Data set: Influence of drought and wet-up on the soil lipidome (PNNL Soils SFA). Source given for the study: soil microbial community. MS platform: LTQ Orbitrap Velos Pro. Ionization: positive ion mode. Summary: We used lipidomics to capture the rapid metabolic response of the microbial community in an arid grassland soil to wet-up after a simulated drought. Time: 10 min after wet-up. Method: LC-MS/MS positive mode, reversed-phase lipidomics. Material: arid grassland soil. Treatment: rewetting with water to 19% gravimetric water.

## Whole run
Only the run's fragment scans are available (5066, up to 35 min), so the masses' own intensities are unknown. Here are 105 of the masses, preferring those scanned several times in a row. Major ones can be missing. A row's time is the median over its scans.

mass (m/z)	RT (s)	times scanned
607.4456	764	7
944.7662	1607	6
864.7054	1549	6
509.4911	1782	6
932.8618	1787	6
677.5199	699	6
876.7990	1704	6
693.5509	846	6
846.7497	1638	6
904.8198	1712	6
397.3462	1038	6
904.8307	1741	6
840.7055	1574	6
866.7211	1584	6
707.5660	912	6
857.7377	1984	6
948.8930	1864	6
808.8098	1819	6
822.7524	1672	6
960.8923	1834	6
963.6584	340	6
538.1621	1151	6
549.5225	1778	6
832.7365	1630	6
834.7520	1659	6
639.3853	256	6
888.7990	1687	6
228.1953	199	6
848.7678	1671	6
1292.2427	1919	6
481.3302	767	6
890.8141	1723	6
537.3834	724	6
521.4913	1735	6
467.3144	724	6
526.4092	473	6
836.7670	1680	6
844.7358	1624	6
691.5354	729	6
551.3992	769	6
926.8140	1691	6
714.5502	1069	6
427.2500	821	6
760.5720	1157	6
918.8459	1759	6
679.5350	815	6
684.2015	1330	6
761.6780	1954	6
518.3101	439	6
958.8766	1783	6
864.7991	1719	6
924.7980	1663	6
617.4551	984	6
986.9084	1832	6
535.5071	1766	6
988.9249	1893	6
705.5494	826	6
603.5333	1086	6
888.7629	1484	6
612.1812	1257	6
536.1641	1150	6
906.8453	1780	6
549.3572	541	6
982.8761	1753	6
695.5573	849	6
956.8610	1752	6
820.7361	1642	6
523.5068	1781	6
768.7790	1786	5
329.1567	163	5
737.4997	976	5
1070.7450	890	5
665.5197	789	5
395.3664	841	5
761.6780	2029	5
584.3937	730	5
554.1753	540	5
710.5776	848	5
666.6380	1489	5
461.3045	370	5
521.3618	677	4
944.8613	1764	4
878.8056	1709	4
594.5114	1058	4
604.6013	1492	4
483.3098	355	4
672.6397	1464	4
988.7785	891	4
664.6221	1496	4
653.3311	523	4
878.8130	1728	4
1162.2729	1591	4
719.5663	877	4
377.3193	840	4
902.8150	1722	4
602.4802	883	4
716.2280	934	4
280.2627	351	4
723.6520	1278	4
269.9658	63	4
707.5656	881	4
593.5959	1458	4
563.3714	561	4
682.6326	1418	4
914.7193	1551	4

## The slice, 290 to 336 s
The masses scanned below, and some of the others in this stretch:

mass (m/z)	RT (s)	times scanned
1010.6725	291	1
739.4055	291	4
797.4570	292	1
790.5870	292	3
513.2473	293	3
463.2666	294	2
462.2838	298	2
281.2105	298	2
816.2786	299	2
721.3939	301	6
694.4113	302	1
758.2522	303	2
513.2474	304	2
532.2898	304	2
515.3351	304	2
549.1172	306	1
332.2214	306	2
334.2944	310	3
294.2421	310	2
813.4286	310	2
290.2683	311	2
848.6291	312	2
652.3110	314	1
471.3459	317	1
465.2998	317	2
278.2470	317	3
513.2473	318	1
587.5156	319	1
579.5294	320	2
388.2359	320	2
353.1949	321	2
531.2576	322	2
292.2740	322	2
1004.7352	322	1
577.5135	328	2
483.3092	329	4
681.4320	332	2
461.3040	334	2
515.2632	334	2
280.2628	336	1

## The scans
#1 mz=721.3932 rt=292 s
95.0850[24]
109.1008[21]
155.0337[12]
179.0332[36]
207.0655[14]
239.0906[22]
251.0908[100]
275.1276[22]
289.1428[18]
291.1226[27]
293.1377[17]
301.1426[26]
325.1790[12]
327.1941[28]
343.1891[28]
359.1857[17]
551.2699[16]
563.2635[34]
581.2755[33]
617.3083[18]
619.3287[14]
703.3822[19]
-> Tentative composition C43H53N4O6+. This scan alone may not settle the call.
Peaks:
703.3822 C43H51N4O5+ loss of H2O
619.3287 C38H43N4O4+
617.3083 C38H41N4O4+
581.2755 C34H37N4O5+
563.2635 C34H35N4O4+
343.1891 C21H27O4+
327.1941 C21H27O3+
325.1790 C21H25O3+
301.1426 C18H21O4+
251.0908 C13H15O5+
239.0906 C12H15O5+
179.0332 C9H7O4+
155.0337 C7H7O4+
109.1008 C8H13+
95.0850 C7H11+

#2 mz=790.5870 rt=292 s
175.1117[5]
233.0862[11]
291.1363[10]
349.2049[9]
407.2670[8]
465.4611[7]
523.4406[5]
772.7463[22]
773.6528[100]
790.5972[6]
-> Ion formula C39H84NO14+; adduct and structure open. This scan alone may not settle the call. Some main peaks are unassigned, so the spectrum may be mixed.

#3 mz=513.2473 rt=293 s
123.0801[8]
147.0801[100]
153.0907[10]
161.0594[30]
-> Formula only (level 4): C29H36O8, [M+H]+.
Peaks:
161.0594 C10H9O2+
153.0907 C9H13O2+
147.0801 C10H11O+
123.0801 C8H11O+

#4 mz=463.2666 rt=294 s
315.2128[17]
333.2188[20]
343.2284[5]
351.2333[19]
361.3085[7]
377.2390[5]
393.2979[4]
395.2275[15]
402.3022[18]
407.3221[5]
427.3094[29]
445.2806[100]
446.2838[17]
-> Ion formula C26H39O7+; adduct and structure open. This scan alone may not settle the call. Some main peaks are unassigned, so the spectrum may be mixed.

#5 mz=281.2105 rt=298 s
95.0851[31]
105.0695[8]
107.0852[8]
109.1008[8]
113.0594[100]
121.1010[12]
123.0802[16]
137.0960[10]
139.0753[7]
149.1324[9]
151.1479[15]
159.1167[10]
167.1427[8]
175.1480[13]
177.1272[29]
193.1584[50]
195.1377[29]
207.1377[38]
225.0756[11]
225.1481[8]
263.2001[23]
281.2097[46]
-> Ion formula C17H29O3+; adduct and structure open.
Peaks:
281.2097 precursor
263.2001 C17H27O2+ loss of H2O
225.1481 C13H21O3+ loss of C4H8
207.1377 C13H19O2+ loss of C4H10O
195.1377 C12H19O2+ loss of C5H10O
193.1584 C13H21O+ loss of C4H8O2
177.1272 C12H17O+
175.1480 C13H19+
167.1427 C11H19O+
151.1479 C11H19+
149.1324 C11H17+
139.0753 C8H11O2+
137.0960 C9H13O+
123.0802 C8H11O+
121.1010 C9H13+
113.0594 C6H9O2+
109.1008 C8H13+
107.0852 C8H11+
105.0695 C8H9+
95.0851 C7H11+

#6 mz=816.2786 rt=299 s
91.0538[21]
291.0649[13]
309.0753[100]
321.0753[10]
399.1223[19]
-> Tentative composition C50H42NO10+.
Peaks:
399.1223 C25H19O5+
321.0753 C19H13O5+
309.0753 C18H13O5+
291.0649 C18H11O4+
91.0538 C7H7+
Possible structures for C50H38O10 [M+NH4]+ (probability):
0.45 O=C(Cc1ccccc1)Oc1c(OC(=O)Cc2ccccc2)c(-c2ccc(O)cc2)c(OC(=O)Cc2ccccc2)c(OC(=O)Cc2ccccc2)c1-c1ccc(O)cc1
0.55 other

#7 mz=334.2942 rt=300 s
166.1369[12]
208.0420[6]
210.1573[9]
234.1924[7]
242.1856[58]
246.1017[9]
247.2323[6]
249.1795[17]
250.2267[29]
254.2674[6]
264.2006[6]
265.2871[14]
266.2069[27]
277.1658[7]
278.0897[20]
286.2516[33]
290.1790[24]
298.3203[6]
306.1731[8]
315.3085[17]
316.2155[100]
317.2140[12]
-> Tentative composition C18H40NO4+. This scan alone may not settle the call. Some main peaks are unassigned, so the spectrum may be mixed.

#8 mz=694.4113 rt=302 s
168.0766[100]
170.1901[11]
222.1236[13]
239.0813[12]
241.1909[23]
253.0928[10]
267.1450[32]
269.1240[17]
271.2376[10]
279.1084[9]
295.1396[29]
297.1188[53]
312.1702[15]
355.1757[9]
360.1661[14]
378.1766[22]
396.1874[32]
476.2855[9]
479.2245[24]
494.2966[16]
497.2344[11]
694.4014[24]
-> Tentative composition C33H56N7O9+.
Peaks:
497.2344 C21H33N6O8+
494.2966 C24H40N5O6+
396.1874 C17H26N5O6+
360.1661 C17H22N5O4+
312.1702 C18H22N3O2+
297.1188 C12H17N4O5+
295.1396 C13H19N4O4+
279.1084 C12H15N4O4+
271.2376 C15H31N2O2+
269.1240 C11H17N4O4+
267.1450 C12H19N4O3+
253.0928 C10H13N4O4+
241.1909 C13H25N2O2+
239.0813 C14H11N2O2+
222.1236 C11H16N3O2+
170.1901 C11H24N+
168.0766 C7H10N3O2+

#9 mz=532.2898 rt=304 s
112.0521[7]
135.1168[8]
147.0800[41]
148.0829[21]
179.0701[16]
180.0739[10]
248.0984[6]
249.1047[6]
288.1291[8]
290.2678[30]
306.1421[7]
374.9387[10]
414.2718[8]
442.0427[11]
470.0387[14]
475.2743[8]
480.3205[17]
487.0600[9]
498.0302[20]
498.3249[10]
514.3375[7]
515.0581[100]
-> Small ions: 135.1168 C10H15+.

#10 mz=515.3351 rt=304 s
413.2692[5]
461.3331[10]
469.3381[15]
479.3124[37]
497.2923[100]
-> Ion formula C31H47O6+; adduct and structure open. This scan alone may not settle the call. Some main peaks are unassigned, so the spectrum may be mixed.

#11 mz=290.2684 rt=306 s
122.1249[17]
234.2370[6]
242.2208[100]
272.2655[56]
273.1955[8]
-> Ion formula C16H36NO3+; adduct and structure open. This scan alone may not settle the call. Some main peaks are unassigned, so the spectrum may be mixed.

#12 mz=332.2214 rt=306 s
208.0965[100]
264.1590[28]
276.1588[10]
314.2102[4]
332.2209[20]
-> Ion formula C20H30NO3+; adduct and structure open.
Peaks:
332.2209 precursor
314.2102 C20H28NO2+ loss of H2O
276.1588 C16H22NO3+ loss of C4H8
264.1590 C15H22NO3+ loss of C5H8
208.0965 C11H14NO3+

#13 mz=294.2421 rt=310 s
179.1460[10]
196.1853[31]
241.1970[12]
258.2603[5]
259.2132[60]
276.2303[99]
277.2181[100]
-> Ion formula C18H32NO2+; adduct and structure open.

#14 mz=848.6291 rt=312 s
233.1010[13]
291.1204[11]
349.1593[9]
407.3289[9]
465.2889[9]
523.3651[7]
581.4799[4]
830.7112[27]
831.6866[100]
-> Ion formula C42H90NO15+; adduct and structure open. This scan alone may not settle the call. Some main peaks are unassigned, so the spectrum may be mixed.

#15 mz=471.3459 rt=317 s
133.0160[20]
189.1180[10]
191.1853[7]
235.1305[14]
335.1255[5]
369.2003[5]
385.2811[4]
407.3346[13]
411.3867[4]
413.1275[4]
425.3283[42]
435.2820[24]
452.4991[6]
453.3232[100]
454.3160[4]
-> Tentative composition C30H47O4+. Some main peaks are unassigned, so the spectrum may be mixed.

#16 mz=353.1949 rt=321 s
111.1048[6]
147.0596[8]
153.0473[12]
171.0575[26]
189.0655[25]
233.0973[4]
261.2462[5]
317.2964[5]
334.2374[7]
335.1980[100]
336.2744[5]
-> Ion formula C19H29O6+; adduct and structure open. This scan alone may not settle the call. Some main peaks are unassigned, so the spectrum may be mixed.

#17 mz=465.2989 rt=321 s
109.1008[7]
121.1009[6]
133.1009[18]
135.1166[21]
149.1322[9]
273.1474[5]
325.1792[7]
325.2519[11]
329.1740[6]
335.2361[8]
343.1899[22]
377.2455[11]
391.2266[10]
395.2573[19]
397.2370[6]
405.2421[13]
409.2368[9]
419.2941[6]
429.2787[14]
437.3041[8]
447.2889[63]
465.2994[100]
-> Ion formula C30H41O4+; adduct and structure open.
Peaks:
465.2994 precursor
447.2889 C30H39O3+ loss of H2O
437.3041 C29H41O3+ loss of CO
429.2787 C30H37O2+ loss of 2 H2O
419.2941 C29H39O2+ loss of CH2O2
409.2368 C26H33O4+ loss of C4H8
405.2421 C27H33O3+ loss of C3H8O
397.2370 C25H33O4+ loss of C5H8
395.2573 C26H35O3+ loss of C4H6O
391.2266 C26H31O3+ loss of C4H10O
377.2455 C26H33O2+ loss of C4H8O2
343.1899 C21H27O4+
335.2361 C24H31O+
329.1740 C20H25O4+
325.2519 C23H33O+
325.1792 C21H25O3+
273.1474 C17H21O3+
149.1322 C11H17+
135.1166 C10H15+
133.1009 C10H13+
121.1009 C9H13+
109.1008 C8H13+

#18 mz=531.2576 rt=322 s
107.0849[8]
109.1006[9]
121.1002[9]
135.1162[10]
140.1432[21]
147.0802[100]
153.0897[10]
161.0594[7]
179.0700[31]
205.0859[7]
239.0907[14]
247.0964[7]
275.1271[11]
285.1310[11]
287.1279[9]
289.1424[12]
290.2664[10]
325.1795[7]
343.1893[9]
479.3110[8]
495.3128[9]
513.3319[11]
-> Small ions: 140.1432 C9H18N+, 135.1162 C10H15+, 121.1002 C9H13+, 109.1006 C8H13+, 107.0849 C8H11+.

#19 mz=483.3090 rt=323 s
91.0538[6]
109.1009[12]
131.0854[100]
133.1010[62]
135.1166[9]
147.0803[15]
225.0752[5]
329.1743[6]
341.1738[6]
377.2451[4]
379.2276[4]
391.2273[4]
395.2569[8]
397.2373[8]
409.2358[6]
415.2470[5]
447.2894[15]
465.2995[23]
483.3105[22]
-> Ion formula C30H43O5+; adduct and structure open.
Peaks:
483.3105 precursor
465.2995 C30H41O4+ loss of H2O
447.2894 C30H39O3+ loss of 2 H2O
415.2470 C25H35O5+ loss of C5H8
409.2358 C26H33O4+ loss of C4H10O
397.2373 C25H33O4+ loss of C5H10O
395.2569 C26H35O3+ loss of C4H8O2
379.2276 C25H31O3+
377.2451 C26H33O2+
341.1738 C21H25O4+
329.1743 C20H25O4+
225.0752 C11H13O5+
147.0803 C10H11O+
135.1166 C10H15+
133.1010 C10H13+
131.0854 C10H11+
109.1009 C8H13+
91.0538 C7H7+

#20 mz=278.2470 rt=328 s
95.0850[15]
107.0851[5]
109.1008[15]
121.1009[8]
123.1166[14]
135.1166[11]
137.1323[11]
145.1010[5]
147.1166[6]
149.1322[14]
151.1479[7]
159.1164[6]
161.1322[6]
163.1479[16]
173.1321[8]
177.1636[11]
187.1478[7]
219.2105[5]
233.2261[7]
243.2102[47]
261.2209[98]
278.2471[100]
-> Ion formula C18H32NO+; adduct and structure open.
Peaks:
278.2471 precursor
261.2209 C18H29O+ loss of NH3
243.2102 C18H27+ loss of H2O + NH3
233.2261 C17H29+ loss of CH3NO
219.2105 C16H27+ loss of C2H5NO
177.1636 C13H21+
163.1479 C12H19+
161.1322 C12H17+
151.1479 C11H19+
149.1322 C11H17+
147.1166 C11H15+
145.1010 C11H13+
137.1323 C10H17+
135.1166 C10H15+
123.1166 C9H15+
121.1009 C9H13+
109.1008 C8H13+
107.0851 C8H11+
95.0850 C7H11+

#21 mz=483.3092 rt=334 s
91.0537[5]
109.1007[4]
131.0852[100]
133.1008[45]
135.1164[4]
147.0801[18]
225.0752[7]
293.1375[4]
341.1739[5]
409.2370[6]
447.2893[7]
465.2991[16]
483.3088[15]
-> Ion formula C30H43O5+; adduct and structure open.
Peaks:
483.3088 precursor
465.2991 C30H41O4+ loss of H2O
447.2893 C30H39O3+ loss of 2 H2O
409.2370 C26H33O4+ loss of C4H10O
341.1739 C21H25O4+
293.1375 C16H21O5+
225.0752 C11H13O5+
147.0801 C10H11O+
135.1164 C10H15+
133.1008 C10H13+
131.0852 C10H11+
109.1007 C8H13+
91.0537 C7H7+

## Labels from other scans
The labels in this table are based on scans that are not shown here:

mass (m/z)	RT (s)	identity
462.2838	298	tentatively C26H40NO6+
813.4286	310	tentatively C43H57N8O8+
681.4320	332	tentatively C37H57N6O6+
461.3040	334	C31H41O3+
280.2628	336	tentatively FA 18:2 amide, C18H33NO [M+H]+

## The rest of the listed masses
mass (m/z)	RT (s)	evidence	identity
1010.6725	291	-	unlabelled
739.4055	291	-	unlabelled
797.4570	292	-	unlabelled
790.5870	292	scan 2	probably C39H84NO14+ (the spectrum may be mixed)
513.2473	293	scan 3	probably C29H36O8 [M+H]+
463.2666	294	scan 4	probably C26H39O7+ (the spectrum may be mixed)
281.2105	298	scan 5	C17H29O3+
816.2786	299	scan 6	tentatively C50H42NO10+
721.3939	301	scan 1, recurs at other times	tentatively C43H53N4O6+ (perhaps background, or a peak's tail)
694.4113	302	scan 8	tentatively C33H56N7O9+
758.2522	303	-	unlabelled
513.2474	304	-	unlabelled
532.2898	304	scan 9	unlabelled
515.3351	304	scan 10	probably C31H47O6+ (the spectrum may be mixed)
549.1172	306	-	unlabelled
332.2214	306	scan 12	C20H30NO3+
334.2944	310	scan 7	tentatively C18H40NO4+ (the spectrum may be mixed)
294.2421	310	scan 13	probably C18H32NO2+
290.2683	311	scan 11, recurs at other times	probably C16H36NO3+ (the spectrum may be mixed) (perhaps background, or a peak's tail)
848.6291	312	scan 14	probably C42H90NO15+ (the spectrum may be mixed)
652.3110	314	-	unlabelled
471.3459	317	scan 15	tentatively C30H47O4+ (the spectrum may be mixed)
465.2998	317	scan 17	C30H41O4+
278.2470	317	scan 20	C18H32NO+
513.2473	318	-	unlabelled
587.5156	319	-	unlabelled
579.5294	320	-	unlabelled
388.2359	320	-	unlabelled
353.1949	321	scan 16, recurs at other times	probably C19H29O6+ (the spectrum may be mixed) (perhaps background, or a peak's tail)
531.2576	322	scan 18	unlabelled
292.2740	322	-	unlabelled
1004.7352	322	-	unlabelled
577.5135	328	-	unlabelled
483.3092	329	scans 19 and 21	C30H43O5+
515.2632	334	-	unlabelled